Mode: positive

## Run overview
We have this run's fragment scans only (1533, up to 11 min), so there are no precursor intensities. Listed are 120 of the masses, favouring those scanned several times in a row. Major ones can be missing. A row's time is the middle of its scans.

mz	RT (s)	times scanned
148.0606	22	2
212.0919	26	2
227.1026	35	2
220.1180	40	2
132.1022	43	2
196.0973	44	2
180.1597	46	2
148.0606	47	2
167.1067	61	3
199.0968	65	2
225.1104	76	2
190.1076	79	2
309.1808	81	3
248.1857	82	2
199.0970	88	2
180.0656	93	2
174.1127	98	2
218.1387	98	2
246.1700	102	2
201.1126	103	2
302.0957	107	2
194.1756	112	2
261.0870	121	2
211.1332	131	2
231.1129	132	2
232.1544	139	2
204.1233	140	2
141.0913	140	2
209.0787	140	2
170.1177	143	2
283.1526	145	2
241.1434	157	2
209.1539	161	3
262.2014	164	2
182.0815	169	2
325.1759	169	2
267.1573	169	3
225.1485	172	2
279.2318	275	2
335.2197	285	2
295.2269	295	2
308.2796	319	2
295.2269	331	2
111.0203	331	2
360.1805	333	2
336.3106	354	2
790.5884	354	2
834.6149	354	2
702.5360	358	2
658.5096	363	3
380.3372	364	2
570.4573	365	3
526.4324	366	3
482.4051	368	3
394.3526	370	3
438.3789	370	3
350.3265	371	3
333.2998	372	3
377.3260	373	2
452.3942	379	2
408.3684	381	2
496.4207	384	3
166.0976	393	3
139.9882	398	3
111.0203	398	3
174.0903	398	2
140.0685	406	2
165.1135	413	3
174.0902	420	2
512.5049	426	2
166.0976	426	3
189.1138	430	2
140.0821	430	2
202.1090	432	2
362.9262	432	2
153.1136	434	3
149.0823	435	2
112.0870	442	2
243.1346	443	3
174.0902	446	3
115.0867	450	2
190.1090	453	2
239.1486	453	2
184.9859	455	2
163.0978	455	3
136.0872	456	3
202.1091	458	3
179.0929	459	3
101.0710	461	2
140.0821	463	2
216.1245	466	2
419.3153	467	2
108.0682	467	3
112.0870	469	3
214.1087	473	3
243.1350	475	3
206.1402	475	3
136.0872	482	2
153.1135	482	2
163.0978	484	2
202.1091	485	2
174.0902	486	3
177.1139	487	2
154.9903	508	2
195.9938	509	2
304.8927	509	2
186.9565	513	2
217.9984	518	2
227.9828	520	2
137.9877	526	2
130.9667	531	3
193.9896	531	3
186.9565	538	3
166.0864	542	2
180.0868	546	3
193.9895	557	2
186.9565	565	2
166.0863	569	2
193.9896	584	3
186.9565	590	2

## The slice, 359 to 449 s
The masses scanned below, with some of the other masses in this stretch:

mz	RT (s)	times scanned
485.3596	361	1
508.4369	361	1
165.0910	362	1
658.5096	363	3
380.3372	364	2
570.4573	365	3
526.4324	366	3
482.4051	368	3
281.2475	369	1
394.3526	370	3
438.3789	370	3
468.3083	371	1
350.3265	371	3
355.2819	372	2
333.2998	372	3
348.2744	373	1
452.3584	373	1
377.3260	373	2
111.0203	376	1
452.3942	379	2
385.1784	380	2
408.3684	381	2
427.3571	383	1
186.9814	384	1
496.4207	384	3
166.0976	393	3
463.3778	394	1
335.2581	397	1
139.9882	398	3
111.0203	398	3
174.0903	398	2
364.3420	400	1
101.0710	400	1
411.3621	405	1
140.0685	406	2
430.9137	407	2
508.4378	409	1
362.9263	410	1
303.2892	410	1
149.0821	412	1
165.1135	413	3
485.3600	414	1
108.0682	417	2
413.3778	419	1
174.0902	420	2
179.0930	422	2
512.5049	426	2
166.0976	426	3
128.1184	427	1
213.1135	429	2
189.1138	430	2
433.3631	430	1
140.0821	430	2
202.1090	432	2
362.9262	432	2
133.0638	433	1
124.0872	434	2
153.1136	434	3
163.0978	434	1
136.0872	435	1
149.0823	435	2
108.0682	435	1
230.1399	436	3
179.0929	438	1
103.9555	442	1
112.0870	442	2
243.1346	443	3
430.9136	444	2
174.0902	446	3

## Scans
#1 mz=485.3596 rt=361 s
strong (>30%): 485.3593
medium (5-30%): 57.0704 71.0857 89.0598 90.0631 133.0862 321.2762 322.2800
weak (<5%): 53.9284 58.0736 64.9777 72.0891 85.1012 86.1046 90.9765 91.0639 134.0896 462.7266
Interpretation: C29H50NaO4+; most likely C29H50O4 as [M+Na]+. No structure assigned. Another ion of the same compound would help confirm this. Estimated probability 0.90.
Annotated peaks:
  57.0704 = C4H9+
  71.0857 = C5H11+
  85.1012 = C6H13+
  321.2762 = C19H38NaO2+ (loss of C10H12O2)
  485.3593 = C29H50NaO4+ precursor

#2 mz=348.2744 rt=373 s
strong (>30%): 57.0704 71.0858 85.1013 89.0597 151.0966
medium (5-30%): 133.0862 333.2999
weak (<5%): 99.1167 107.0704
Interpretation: Tentative composition C18H38NO5+. Estimated probability 0.81.
Annotated peaks:
  57.0704 = C4H9+
  71.0858 = C5H11+
  85.1013 = C6H13+
  151.0966 = C6H15O4+ (loss of C12H23NO)

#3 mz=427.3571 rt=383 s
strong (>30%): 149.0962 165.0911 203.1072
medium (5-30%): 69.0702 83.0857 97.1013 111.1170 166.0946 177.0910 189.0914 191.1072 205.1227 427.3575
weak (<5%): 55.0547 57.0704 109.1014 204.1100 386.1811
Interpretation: C29H47O2+; most likely C29H46O2 as [M+H]+. No structure assigned. Estimated probability 0.81. Likely class: Prenol lipids.
Annotated peaks:
  55.0547 = C4H7+
  57.0704 = C4H9+
  69.0702 = C5H9+
  83.0857 = C6H11+
  97.1013 = C7H13+
  109.1014 = C8H13+
  111.1170 = C8H15+
  149.0962 = C10H13O+
  165.0911 = C10H13O2+
  177.0910 = C11H13O2+
  189.0914 = C12H13O2+
  191.1072 = C12H15O2+
  203.1072 = C13H15O2+
  205.1227 = C13H17O2+
  427.3575 = C29H47O2+ precursor
Possible structures for C29H46O2 [M+H]+ (probability):
  CC(C)=CCCC(C)=CCCC(C)CCCC1(C)CCc2c(C)c(O)c(C)c(C)c2O1: 49%
  something else: 51%

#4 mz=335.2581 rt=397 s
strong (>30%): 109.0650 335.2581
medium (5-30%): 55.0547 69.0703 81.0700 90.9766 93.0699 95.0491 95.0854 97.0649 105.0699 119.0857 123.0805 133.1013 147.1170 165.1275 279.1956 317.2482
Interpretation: Composition C21H35O3+; not identified further. Estimated probability 1.00.
Annotated peaks:
  55.0547 = C4H7+
  69.0703 = C5H9+
  81.0700 = C6H9+
  93.0699 = C7H9+
  95.0491 = C6H7O+
  95.0854 = C7H11+
  97.0649 = C6H9O+
  105.0699 = C8H9+
  109.0650 = C7H9O+
  119.0857 = C9H11+
  123.0805 = C8H11O+
  133.1013 = C10H13+
  147.1170 = C11H15+ (loss of C10H20O3)
  165.1275 = C11H17O+ (loss of C10H18O2)
  279.1956 = C17H27O3+ (loss of C4H8)
  317.2482 = C21H33O2+ (loss of H2O)
  335.2581 = C21H35O3+ precursor

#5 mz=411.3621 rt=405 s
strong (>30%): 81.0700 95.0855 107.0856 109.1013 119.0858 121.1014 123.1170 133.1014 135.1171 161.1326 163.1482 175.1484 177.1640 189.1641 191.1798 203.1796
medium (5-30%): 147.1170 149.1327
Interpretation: Composition C29H47O+; not identified further. Estimated probability 1.00.
Annotated peaks:
  81.0700 = C6H9+
  95.0855 = C7H11+
  107.0856 = C8H11+
  109.1013 = C8H13+
  119.0858 = C9H11+
  121.1014 = C9H13+
  123.1170 = C9H15+
  133.1014 = C10H13+
  135.1171 = C10H15+
  147.1170 = C11H15+
  149.1327 = C11H17+
  161.1326 = C12H17+
  163.1482 = C12H19+
  175.1484 = C13H19+
  177.1640 = C13H21+
  189.1641 = C14H21+
  191.1798 = C14H23+
  203.1796 = C15H23+

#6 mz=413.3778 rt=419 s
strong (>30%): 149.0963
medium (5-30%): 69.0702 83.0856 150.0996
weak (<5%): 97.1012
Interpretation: Composition C29H49O+; not identified further. Estimated probability 0.99. Likely class: Prenol lipids.
Annotated peaks:
  69.0702 = C5H9+
  83.0856 = C6H11+
  97.1012 = C7H13+
  149.0963 = C10H13O+

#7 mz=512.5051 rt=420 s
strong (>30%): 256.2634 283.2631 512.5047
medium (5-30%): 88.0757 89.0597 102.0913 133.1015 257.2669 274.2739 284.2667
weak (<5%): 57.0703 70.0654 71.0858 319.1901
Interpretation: Composition C32H66NO3+; not identified further. Estimated probability 0.99.
Annotated peaks:
  57.0703 = C4H9+
  71.0858 = C5H11+
  88.0757 = C4H10NO+
  102.0913 = C5H12NO+
  133.1015 = C10H13+
  256.2634 = C16H34NO+
  274.2739 = C16H36NO2+
  283.2631 = C18H35O2+
  512.5047 = C32H66NO3+ precursor

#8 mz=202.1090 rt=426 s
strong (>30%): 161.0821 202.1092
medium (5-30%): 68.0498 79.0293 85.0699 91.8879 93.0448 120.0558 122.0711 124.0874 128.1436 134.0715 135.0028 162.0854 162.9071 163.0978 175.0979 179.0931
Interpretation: Composition C10H12N5+; not identified further. Estimated probability 0.98.
Annotated peaks:
  68.0498 = C4H6N+ (loss of C6H6N4)
  79.0293 = C4H3N2+ (loss of C6H9N3)
  93.0448 = C5H5N2+ (loss of C5H7N3)
  120.0558 = C6H6N3+ (loss of C4H6N2)
  122.0711 = C6H8N3+ (loss of C4H4N2)
  124.0874 = C6H10N3+ (loss of C4H2N2)
  134.0715 = C7H8N3+ (loss of C3H4N2)
  161.0821 = C8H9N4+ (loss of C2H3N)
  163.0978 = C8H11N4+ (loss of C2HN)
  175.0979 = C9H11N4+ (loss of HCN)
  202.1092 = C10H12N5+ precursor

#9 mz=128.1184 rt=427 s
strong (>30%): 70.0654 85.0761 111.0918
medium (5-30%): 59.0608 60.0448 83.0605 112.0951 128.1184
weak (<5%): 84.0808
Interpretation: Composition C6H14N3+; not identified further. Estimated probability 1.00.
Annotated peaks:
  59.0608 = C2H7N2+ (loss of C4H7N)
  70.0654 = C4H8N+ (loss of C2H6N2)
  83.0605 = C4H7N2+ (loss of C2H7N)
  85.0761 = C4H9N2+ (loss of C2H5N)
  111.0918 = C6H11N2+ (loss of NH3)
  128.1184 = C6H14N3+ precursor
Possible structures for C6H13N3 [M+H]+ (probability):
  2-(2-methyl-4,5-dihydroimidazol-1-yl)ethanamine, CC1=NCCN1CCN: 10%
  something else: 90%

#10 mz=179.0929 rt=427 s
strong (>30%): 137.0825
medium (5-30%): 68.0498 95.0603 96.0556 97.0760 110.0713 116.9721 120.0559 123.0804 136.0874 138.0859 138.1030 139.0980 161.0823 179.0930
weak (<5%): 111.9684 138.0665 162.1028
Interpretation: Composition C8H11N4O+; not identified further. Estimated probability 0.96.
Annotated peaks:
  68.0498 = C4H6N+ (loss of C4H5N3O)
  95.0603 = C5H7N2+ (loss of C3H4N2O)
  96.0556 = C4H6N3+ (loss of C4H5NO)
  97.0760 = C5H9N2+ (loss of C3H2N2O)
  110.0713 = C5H8N3+ (loss of C3H3NO)
  120.0559 = C6H6N3+ (loss of C2H5NO)
  136.0874 = C7H10N3+ (loss of HNCO)
  137.0825 = C6H9N4+ (loss of C2H2O)
  161.0823 = C8H9N4+ (loss of H2O)
  179.0930 = C8H11N4O+ precursor

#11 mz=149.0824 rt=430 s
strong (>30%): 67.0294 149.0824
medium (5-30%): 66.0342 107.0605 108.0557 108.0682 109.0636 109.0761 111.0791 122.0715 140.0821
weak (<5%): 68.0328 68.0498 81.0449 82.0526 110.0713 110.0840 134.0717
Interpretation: Composition C7H9N4+; not identified further. Estimated probability 1.00.
Annotated peaks:
  66.0342 = C4H4N+ (loss of C3H5N3)
  67.0294 = C3H3N2+ (loss of C4H6N2)
  68.0498 = C4H6N+ (loss of C3H3N3)
  81.0449 = C4H5N2+ (loss of C3H4N2)
  107.0605 = C6H7N2+ (loss of CH2N2)
  108.0557 = C5H6N3+ (loss of C2H3N)
  108.0682 = C6H8N2+•
  109.0761 = C6H9N2+ (loss of CN2)
  110.0713 = C5H8N3+ (loss of C2HN)
  122.0715 = C6H8N3+ (loss of HCN)
  149.0824 = C7H9N4+ precursor

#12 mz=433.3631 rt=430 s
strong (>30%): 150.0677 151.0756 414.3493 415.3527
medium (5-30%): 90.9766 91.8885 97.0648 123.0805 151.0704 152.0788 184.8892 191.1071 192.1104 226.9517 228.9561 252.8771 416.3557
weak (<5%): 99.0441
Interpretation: Precursor loses H2O to 415.3527. Fragments with one fitting formula: 151.0756 C9H11O2+, 123.0805 C8H11O+, 97.0648 C6H9O+.

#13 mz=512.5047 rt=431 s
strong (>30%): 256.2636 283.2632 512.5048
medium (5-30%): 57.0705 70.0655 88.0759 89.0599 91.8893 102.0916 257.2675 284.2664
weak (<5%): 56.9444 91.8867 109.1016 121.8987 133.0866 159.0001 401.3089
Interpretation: Composition C32H66NO3+; not identified further. Estimated probability 0.99.
Annotated peaks:
  57.0705 = C4H9+
  70.0655 = C4H8N+
  88.0759 = C4H10NO+
  102.0916 = C5H12NO+
  109.1016 = C8H13+
  256.2636 = C16H34NO+
  283.2632 = C18H35O2+
  512.5048 = C32H66NO3+ precursor
Possible structures for C32H65NO3 [M+H]+ (probability):
  2-[dodecyl(2-hydroxyethyl)amino]ethyl hexadecanoate, CCCCCCCCCCCCCCCC(=O)OCCN(CCO)CCCCCCCCCCCC: 11%
  something else: 89%

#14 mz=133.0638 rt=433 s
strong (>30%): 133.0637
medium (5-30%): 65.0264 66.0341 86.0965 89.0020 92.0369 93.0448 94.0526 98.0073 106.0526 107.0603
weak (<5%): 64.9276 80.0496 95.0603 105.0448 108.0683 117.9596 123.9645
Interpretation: Precursor loses HCN to 106.0526. Fragments with one fitting formula: 105.0448 C6H5N2+, 93.0448 C5H5N2+, 86.0965 C5H12N+, 66.0341 C4H4N+.

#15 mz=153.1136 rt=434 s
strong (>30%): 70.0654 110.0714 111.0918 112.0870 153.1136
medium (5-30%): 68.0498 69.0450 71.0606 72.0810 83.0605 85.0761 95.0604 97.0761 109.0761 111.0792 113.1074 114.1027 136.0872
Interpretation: Composition C7H13N4+; not identified further. Estimated probability 1.00.
Annotated peaks:
  68.0498 = C4H6N+ (loss of C3H7N3)
  69.0450 = C3H5N2+ (loss of C4H8N2)
  70.0654 = C4H8N+ (loss of C3H5N3)
  71.0606 = C3H7N2+ (loss of C4H6N2)
  72.0810 = C4H10N+ (loss of C3H3N3)
  83.0605 = C4H7N2+ (loss of C3H6N2)
  85.0761 = C4H9N2+ (loss of C3H4N2)
  95.0604 = C5H7N2+ (loss of C2H6N2)
  97.0761 = C5H9N2+ (loss of C2H4N2)
  109.0761 = C6H9N2+ (loss of CH4N2)
  110.0714 = C5H8N3+ (loss of C2H5N)
  111.0918 = C6H11N2+ (loss of CH2N2)
  112.0870 = C5H10N3+ (loss of C2H3N)
  113.1074 = C6H13N2+ (loss of CN2)
  114.1027 = C5H12N3+ (loss of C2HN)
  136.0872 = C7H10N3+ (loss of NH3)
  153.1136 = C7H13N4+ precursor

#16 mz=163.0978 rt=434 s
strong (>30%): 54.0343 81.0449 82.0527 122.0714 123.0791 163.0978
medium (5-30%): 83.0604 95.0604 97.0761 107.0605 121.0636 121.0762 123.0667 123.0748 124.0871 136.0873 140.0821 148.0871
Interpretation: Composition C8H11N4+; not identified further. Estimated probability 1.00.
Annotated peaks:
  54.0343 = C3H4N+ (loss of C5H7N3)
  81.0449 = C4H5N2+ (loss of C4H6N2)
  83.0604 = C4H7N2+ (loss of C4H4N2)
  95.0604 = C5H7N2+ (loss of C3H4N2)
  97.0761 = C5H9N2+ (loss of C3H2N2)
  107.0605 = C6H7N2+ (loss of C2H4N2)
  121.0636 = C6H7N3+•
  121.0762 = C7H9N2+ (loss of CH2N2)
  122.0714 = C6H8N3+ (loss of C2H3N)
  123.0667 = C5H7N4+ (loss of C3H4)
  123.0791 = C6H9N3+•
  124.0871 = C6H10N3+ (loss of C2HN)
  136.0873 = C7H10N3+ (loss of HCN)
  163.0978 = C8H11N4+ precursor

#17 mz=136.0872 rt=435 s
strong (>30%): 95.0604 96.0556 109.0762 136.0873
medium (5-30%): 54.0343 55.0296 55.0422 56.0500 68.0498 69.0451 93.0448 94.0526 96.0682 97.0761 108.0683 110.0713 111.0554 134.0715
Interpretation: Composition C7H10N3+; not identified further. Estimated probability 0.94.
Annotated peaks:
  54.0343 = C3H4N+ (loss of C4H6N2)
  55.0296 = C2H3N2+ (loss of C5H7N)
  56.0500 = C3H6N+ (loss of C4H4N2)
  68.0498 = C4H6N+ (loss of C3H4N2)
  69.0451 = C3H5N2+ (loss of C4H5N)
  93.0448 = C5H5N2+ (loss of C2H5N)
  94.0526 = C5H6N2+•
  95.0604 = C5H7N2+ (loss of C2H3N)
  96.0556 = C4H6N3+ (loss of C3H4)
  97.0761 = C5H9N2+ (loss of C2HN)
  108.0683 = C6H8N2+•
  109.0762 = C6H9N2+ (loss of HCN)
  110.0713 = C5H8N3+ (loss of C2H2)
  136.0873 = C7H10N3+ precursor

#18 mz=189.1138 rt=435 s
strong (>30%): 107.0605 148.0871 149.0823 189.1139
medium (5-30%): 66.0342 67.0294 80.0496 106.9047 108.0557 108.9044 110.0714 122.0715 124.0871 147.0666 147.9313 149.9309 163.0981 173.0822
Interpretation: Tentative composition C10H13N4+. Estimated probability 0.69.
Annotated peaks:
  66.0342 = C4H4N+ (loss of C6H9N3)
  67.0294 = C3H3N2+ (loss of C7H10N2)
  80.0496 = C5H6N+ (loss of C5H7N3)
  107.0605 = C6H7N2+ (loss of C4H6N2)
  108.0557 = C5H6N3+ (loss of C5H7N)
  110.0714 = C5H8N3+ (loss of C5H5N)
  122.0715 = C6H8N3+ (loss of C4H5N)
  124.0871 = C6H10N3+ (loss of C4H3N)
  147.0666 = C7H7N4+ (loss of C3H6)
  148.0871 = C8H10N3+ (loss of C2H3N)
  149.0823 = C7H9N4+ (loss of C3H4)
  163.0981 = C8H11N4+ (loss of C2H2)
  173.0822 = C9H9N4+ (loss of CH4)
  189.1139 = C10H13N4+ precursor

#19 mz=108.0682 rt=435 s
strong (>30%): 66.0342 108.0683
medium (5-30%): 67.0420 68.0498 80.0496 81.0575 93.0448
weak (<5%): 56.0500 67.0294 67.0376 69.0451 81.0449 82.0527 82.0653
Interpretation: Precursor loses HCN to 81.0575. Fragments with one fitting formula: 93.0448 C5H5N2+, 80.0496 C5H6N+, 69.0451 C3H5N2+, 68.0498 C4H6N+, 67.0294 C3H3N2+, 66.0342 C4H4N+.

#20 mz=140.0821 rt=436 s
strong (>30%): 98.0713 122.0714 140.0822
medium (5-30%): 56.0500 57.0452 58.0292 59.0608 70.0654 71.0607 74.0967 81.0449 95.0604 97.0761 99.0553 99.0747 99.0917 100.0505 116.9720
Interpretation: C6H10N3O+; most likely C6H9N3O as [M+H]+. No structure assigned. Estimated probability 0.85.
Annotated peaks:
  56.0500 = C3H6N+ (loss of C3H4N2O)
  57.0452 = C2H5N2+ (loss of C4H5NO)
  58.0292 = C2H4NO+ (loss of C4H6N2)
  59.0608 = C2H7N2+ (loss of C4H3NO)
  70.0654 = C4H8N+ (loss of C2H2N2O)
  71.0607 = C3H7N2+ (loss of C3H3NO)
  81.0449 = C4H5N2+ (loss of C2H5NO)
  95.0604 = C5H7N2+ (loss of CH3NO)
  97.0761 = C5H9N2+ (loss of HNCO)
  98.0713 = C4H8N3+ (loss of C2H2O)
  99.0553 = C4H7N2O+ (loss of C2H3N)
  100.0505 = C3H6N3O+ (loss of C3H4)
  122.0714 = C6H8N3+ (loss of H2O)
  140.0822 = C6H10N3O+ precursor

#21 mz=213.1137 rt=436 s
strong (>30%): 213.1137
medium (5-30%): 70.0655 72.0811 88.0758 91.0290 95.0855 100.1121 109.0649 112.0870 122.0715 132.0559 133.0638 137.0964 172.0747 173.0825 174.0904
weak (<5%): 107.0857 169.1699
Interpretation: Tentative composition C12H13N4+. Another ion of the same compound would help confirm this.

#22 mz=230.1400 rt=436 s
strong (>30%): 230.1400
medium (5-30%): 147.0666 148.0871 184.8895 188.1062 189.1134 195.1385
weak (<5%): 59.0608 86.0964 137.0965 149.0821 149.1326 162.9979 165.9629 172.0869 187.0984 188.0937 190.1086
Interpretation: Tentative composition C12H16N5+. This scan alone may not settle the call. Estimated probability 0.79.
Annotated peaks:
  59.0608 = C2H7N2+ (loss of C10H9N3)
  86.0964 = C5H12N+ (loss of C7H4N4)
  147.0666 = C7H7N4+ (loss of C5H9N)
  148.0871 = C8H10N3+ (loss of C4H6N2)
  149.0821 = C7H9N4+ (loss of C5H7N)
  172.0869 = C10H10N3+ (loss of C2H6N2)
  187.0984 = C10H11N4+ (loss of C2H5N)
  188.0937 = C9H10N5+ (loss of C3H6)
  188.1062 = C10H12N4+•
  189.1134 = C10H13N4+ (loss of C2H3N)
  230.1400 = C12H16N5+ precursor

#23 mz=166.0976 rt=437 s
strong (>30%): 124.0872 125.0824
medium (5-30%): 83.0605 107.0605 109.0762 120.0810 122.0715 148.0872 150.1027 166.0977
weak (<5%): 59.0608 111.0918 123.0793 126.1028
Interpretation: C8H12N3O+; most likely C8H11N3O as [M+H]+. No structure assigned.

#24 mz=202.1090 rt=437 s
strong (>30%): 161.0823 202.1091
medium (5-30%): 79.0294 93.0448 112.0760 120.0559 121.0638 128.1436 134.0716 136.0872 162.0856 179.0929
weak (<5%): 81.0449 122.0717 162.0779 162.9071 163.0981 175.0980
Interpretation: Composition C10H12N5+; not identified further. Estimated probability 0.99.
Annotated peaks:
  79.0294 = C4H3N2+ (loss of C6H9N3)
  81.0449 = C4H5N2+ (loss of C6H7N3)
  93.0448 = C5H5N2+ (loss of C5H7N3)
  120.0559 = C6H6N3+ (loss of C4H6N2)
  122.0717 = C6H8N3+ (loss of C4H4N2)
  134.0716 = C7H8N3+ (loss of C3H4N2)
  136.0872 = C7H10N3+ (loss of C3H2N2)
  161.0823 = C8H9N4+ (loss of C2H3N)
  162.0779 = C7H8N5+ (loss of C3H4)
  175.0980 = C9H11N4+ (loss of HCN)
  202.1091 = C10H12N5+ precursor

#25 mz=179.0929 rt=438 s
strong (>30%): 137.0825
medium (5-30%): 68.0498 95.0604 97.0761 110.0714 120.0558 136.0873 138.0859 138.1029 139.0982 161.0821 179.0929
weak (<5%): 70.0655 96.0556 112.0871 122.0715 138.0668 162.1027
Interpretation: Composition C8H11N4O+; not identified further. Estimated probability 0.96.
Annotated peaks:
  68.0498 = C4H6N+ (loss of C4H5N3O)
  95.0604 = C5H7N2+ (loss of C3H4N2O)
  96.0556 = C4H6N3+ (loss of C4H5NO)
  97.0761 = C5H9N2+ (loss of C3H2N2O)
  110.0714 = C5H8N3+ (loss of C3H3NO)
  120.0558 = C6H6N3+ (loss of C2H5NO)
  136.0873 = C7H10N3+ (loss of HNCO)
  137.0825 = C6H9N4+ (loss of C2H2O)
  161.0821 = C8H9N4+ (loss of H2O)
  179.0929 = C8H11N4O+ precursor

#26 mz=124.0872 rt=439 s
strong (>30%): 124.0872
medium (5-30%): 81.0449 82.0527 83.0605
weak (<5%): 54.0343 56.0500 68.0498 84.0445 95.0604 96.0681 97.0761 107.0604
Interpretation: Composition C6H10N3+; not identified further. Estimated probability 1.00.
Annotated peaks:
  54.0343 = C3H4N+ (loss of C3H6N2)
  56.0500 = C3H6N+ (loss of C3H4N2)
  68.0498 = C4H6N+ (loss of C2H4N2)
  81.0449 = C4H5N2+ (loss of C2H5N)
  83.0605 = C4H7N2+ (loss of C2H3N)
  95.0604 = C5H7N2+ (loss of CH3N)
  97.0761 = C5H9N2+ (loss of HCN)
  107.0604 = C6H7N2+ (loss of NH3)
  124.0872 = C6H10N3+ precursor

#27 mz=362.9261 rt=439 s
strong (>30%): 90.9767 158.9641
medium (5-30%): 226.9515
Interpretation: Likely salt cluster ion. Estimated probability 0.94.

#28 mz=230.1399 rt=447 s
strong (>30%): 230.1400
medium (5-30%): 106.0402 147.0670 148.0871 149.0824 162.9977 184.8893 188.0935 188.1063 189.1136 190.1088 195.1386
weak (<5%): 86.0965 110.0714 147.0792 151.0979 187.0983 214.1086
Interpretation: Tentative composition C12H16N5+. Estimated probability 0.81.
Annotated peaks:
  86.0965 = C5H12N+ (loss of C7H4N4)
  106.0402 = C5H4N3+ (loss of C7H12N2)
  110.0714 = C5H8N3+ (loss of C7H8N2)
  147.0670 = C7H7N4+ (loss of C5H9N)
  147.0792 = C8H9N3+•
  148.0871 = C8H10N3+ (loss of C4H6N2)
  149.0824 = C7H9N4+ (loss of C5H7N)
  151.0979 = C7H11N4+ (loss of C5H5N)
  187.0983 = C10H11N4+ (loss of C2H5N)
  188.0935 = C9H10N5+ (loss of C3H6)
  188.1063 = C10H12N4+•
  189.1136 = C10H13N4+ (loss of C2H3N)
  214.1086 = C11H12N5+ (loss of CH4)
  230.1400 = C12H16N5+ precursor

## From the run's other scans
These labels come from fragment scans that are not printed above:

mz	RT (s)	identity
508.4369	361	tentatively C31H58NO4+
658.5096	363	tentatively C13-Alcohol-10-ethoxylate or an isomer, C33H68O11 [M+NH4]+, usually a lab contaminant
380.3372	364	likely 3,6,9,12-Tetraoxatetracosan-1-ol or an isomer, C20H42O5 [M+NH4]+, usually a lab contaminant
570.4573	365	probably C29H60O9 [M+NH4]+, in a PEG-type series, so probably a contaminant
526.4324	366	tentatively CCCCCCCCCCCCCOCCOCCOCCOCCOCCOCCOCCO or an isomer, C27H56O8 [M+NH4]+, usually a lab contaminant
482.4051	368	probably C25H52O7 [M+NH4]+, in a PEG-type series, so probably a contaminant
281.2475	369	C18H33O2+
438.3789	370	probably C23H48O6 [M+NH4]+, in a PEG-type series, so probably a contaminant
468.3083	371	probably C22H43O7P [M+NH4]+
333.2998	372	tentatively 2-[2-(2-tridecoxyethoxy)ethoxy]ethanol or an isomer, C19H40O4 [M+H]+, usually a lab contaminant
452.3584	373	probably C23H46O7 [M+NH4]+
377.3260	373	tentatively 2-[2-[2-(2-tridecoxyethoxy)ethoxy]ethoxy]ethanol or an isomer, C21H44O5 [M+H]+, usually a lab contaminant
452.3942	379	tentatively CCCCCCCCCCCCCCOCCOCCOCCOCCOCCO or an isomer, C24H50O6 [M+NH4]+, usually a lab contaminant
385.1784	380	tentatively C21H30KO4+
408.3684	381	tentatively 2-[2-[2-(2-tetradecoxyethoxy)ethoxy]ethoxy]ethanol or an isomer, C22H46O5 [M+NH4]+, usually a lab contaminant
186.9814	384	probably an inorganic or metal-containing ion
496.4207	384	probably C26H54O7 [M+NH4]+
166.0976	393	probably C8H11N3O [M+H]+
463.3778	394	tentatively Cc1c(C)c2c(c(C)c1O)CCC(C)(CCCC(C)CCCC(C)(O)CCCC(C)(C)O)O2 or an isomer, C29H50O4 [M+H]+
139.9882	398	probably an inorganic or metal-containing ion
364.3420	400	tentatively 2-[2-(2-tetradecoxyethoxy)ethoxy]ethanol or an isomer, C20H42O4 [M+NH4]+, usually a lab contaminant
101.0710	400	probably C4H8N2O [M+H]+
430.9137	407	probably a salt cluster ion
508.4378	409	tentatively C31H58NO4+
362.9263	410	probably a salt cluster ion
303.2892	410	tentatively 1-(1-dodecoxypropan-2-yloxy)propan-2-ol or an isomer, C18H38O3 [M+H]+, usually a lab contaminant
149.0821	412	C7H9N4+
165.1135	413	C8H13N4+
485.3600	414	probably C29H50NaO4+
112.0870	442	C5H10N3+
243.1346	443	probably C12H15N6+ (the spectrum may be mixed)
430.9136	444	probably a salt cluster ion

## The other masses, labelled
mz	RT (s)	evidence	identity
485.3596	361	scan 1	probably C29H50O4 [M+Na]+
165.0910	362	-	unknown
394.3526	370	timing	probably [M+NH4]+ of the molecule that gives 377.3260 (C21H44O5), usually a lab contaminant
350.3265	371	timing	probably [M+NH4]+ of the molecule that gives 333.2998 (tentatively 2-[2-(2-tridecoxyethoxy)ethoxy]ethanol or an isomer), usually a lab contaminant
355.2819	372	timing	probably [M+Na]+ of the molecule that gives 333.2998 (tentatively 2-[2-(2-tridecoxyethoxy)ethoxy]ethanol or an isomer), usually a lab contaminant
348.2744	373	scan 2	tentatively C18H38NO5+
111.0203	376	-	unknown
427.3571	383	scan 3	probably C29H46O2 [M+H]+
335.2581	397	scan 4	C21H35O3+
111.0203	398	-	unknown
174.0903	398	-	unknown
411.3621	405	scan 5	C29H47O+
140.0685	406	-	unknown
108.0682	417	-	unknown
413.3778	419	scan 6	C29H49O+
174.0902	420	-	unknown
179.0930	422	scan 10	C8H11N4O+
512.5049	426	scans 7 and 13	C32H66NO3+
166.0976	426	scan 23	probably C8H11N3O [M+H]+
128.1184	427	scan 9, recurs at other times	C6H14N3+ (perhaps background, or a peak's tail)
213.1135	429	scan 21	tentatively C12H13N4+
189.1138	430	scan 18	tentatively C10H13N4+
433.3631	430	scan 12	unknown
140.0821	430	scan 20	probably C6H9N3O [M+H]+
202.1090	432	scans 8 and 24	C10H12N5+
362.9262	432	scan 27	probably a salt cluster ion
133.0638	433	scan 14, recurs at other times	unknown (perhaps background, or a peak's tail)
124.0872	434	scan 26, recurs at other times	C6H10N3+ (perhaps background, or a peak's tail)
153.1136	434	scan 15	C7H13N4+
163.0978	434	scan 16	C8H11N4+
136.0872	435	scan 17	C7H10N3+
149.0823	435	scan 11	C7H9N4+
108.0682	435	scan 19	unknown
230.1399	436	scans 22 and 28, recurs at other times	tentatively C12H16N5+ (perhaps background, or a peak's tail)
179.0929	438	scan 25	C8H11N4O+
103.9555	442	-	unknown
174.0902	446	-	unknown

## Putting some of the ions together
- At 372 s, 3 masses probably come from one molecule, tentatively 2-[2-(2-tridecoxyethoxy)ethoxy]ethanol or an isomer (C19H40O4), usually a lab contaminant: 333.2998 [M+H]+, 355.2819 [M+Na]+ and 350.3265 [M+NH4]+.
- At 373 s, 2 masses probably come from one molecule, tentatively 2-[2-[2-(2-tridecoxyethoxy)ethoxy]ethoxy]ethanol or an isomer (C21H44O5), usually a lab contaminant: 377.3260 [M+H]+ and 394.3526 [M+NH4]+.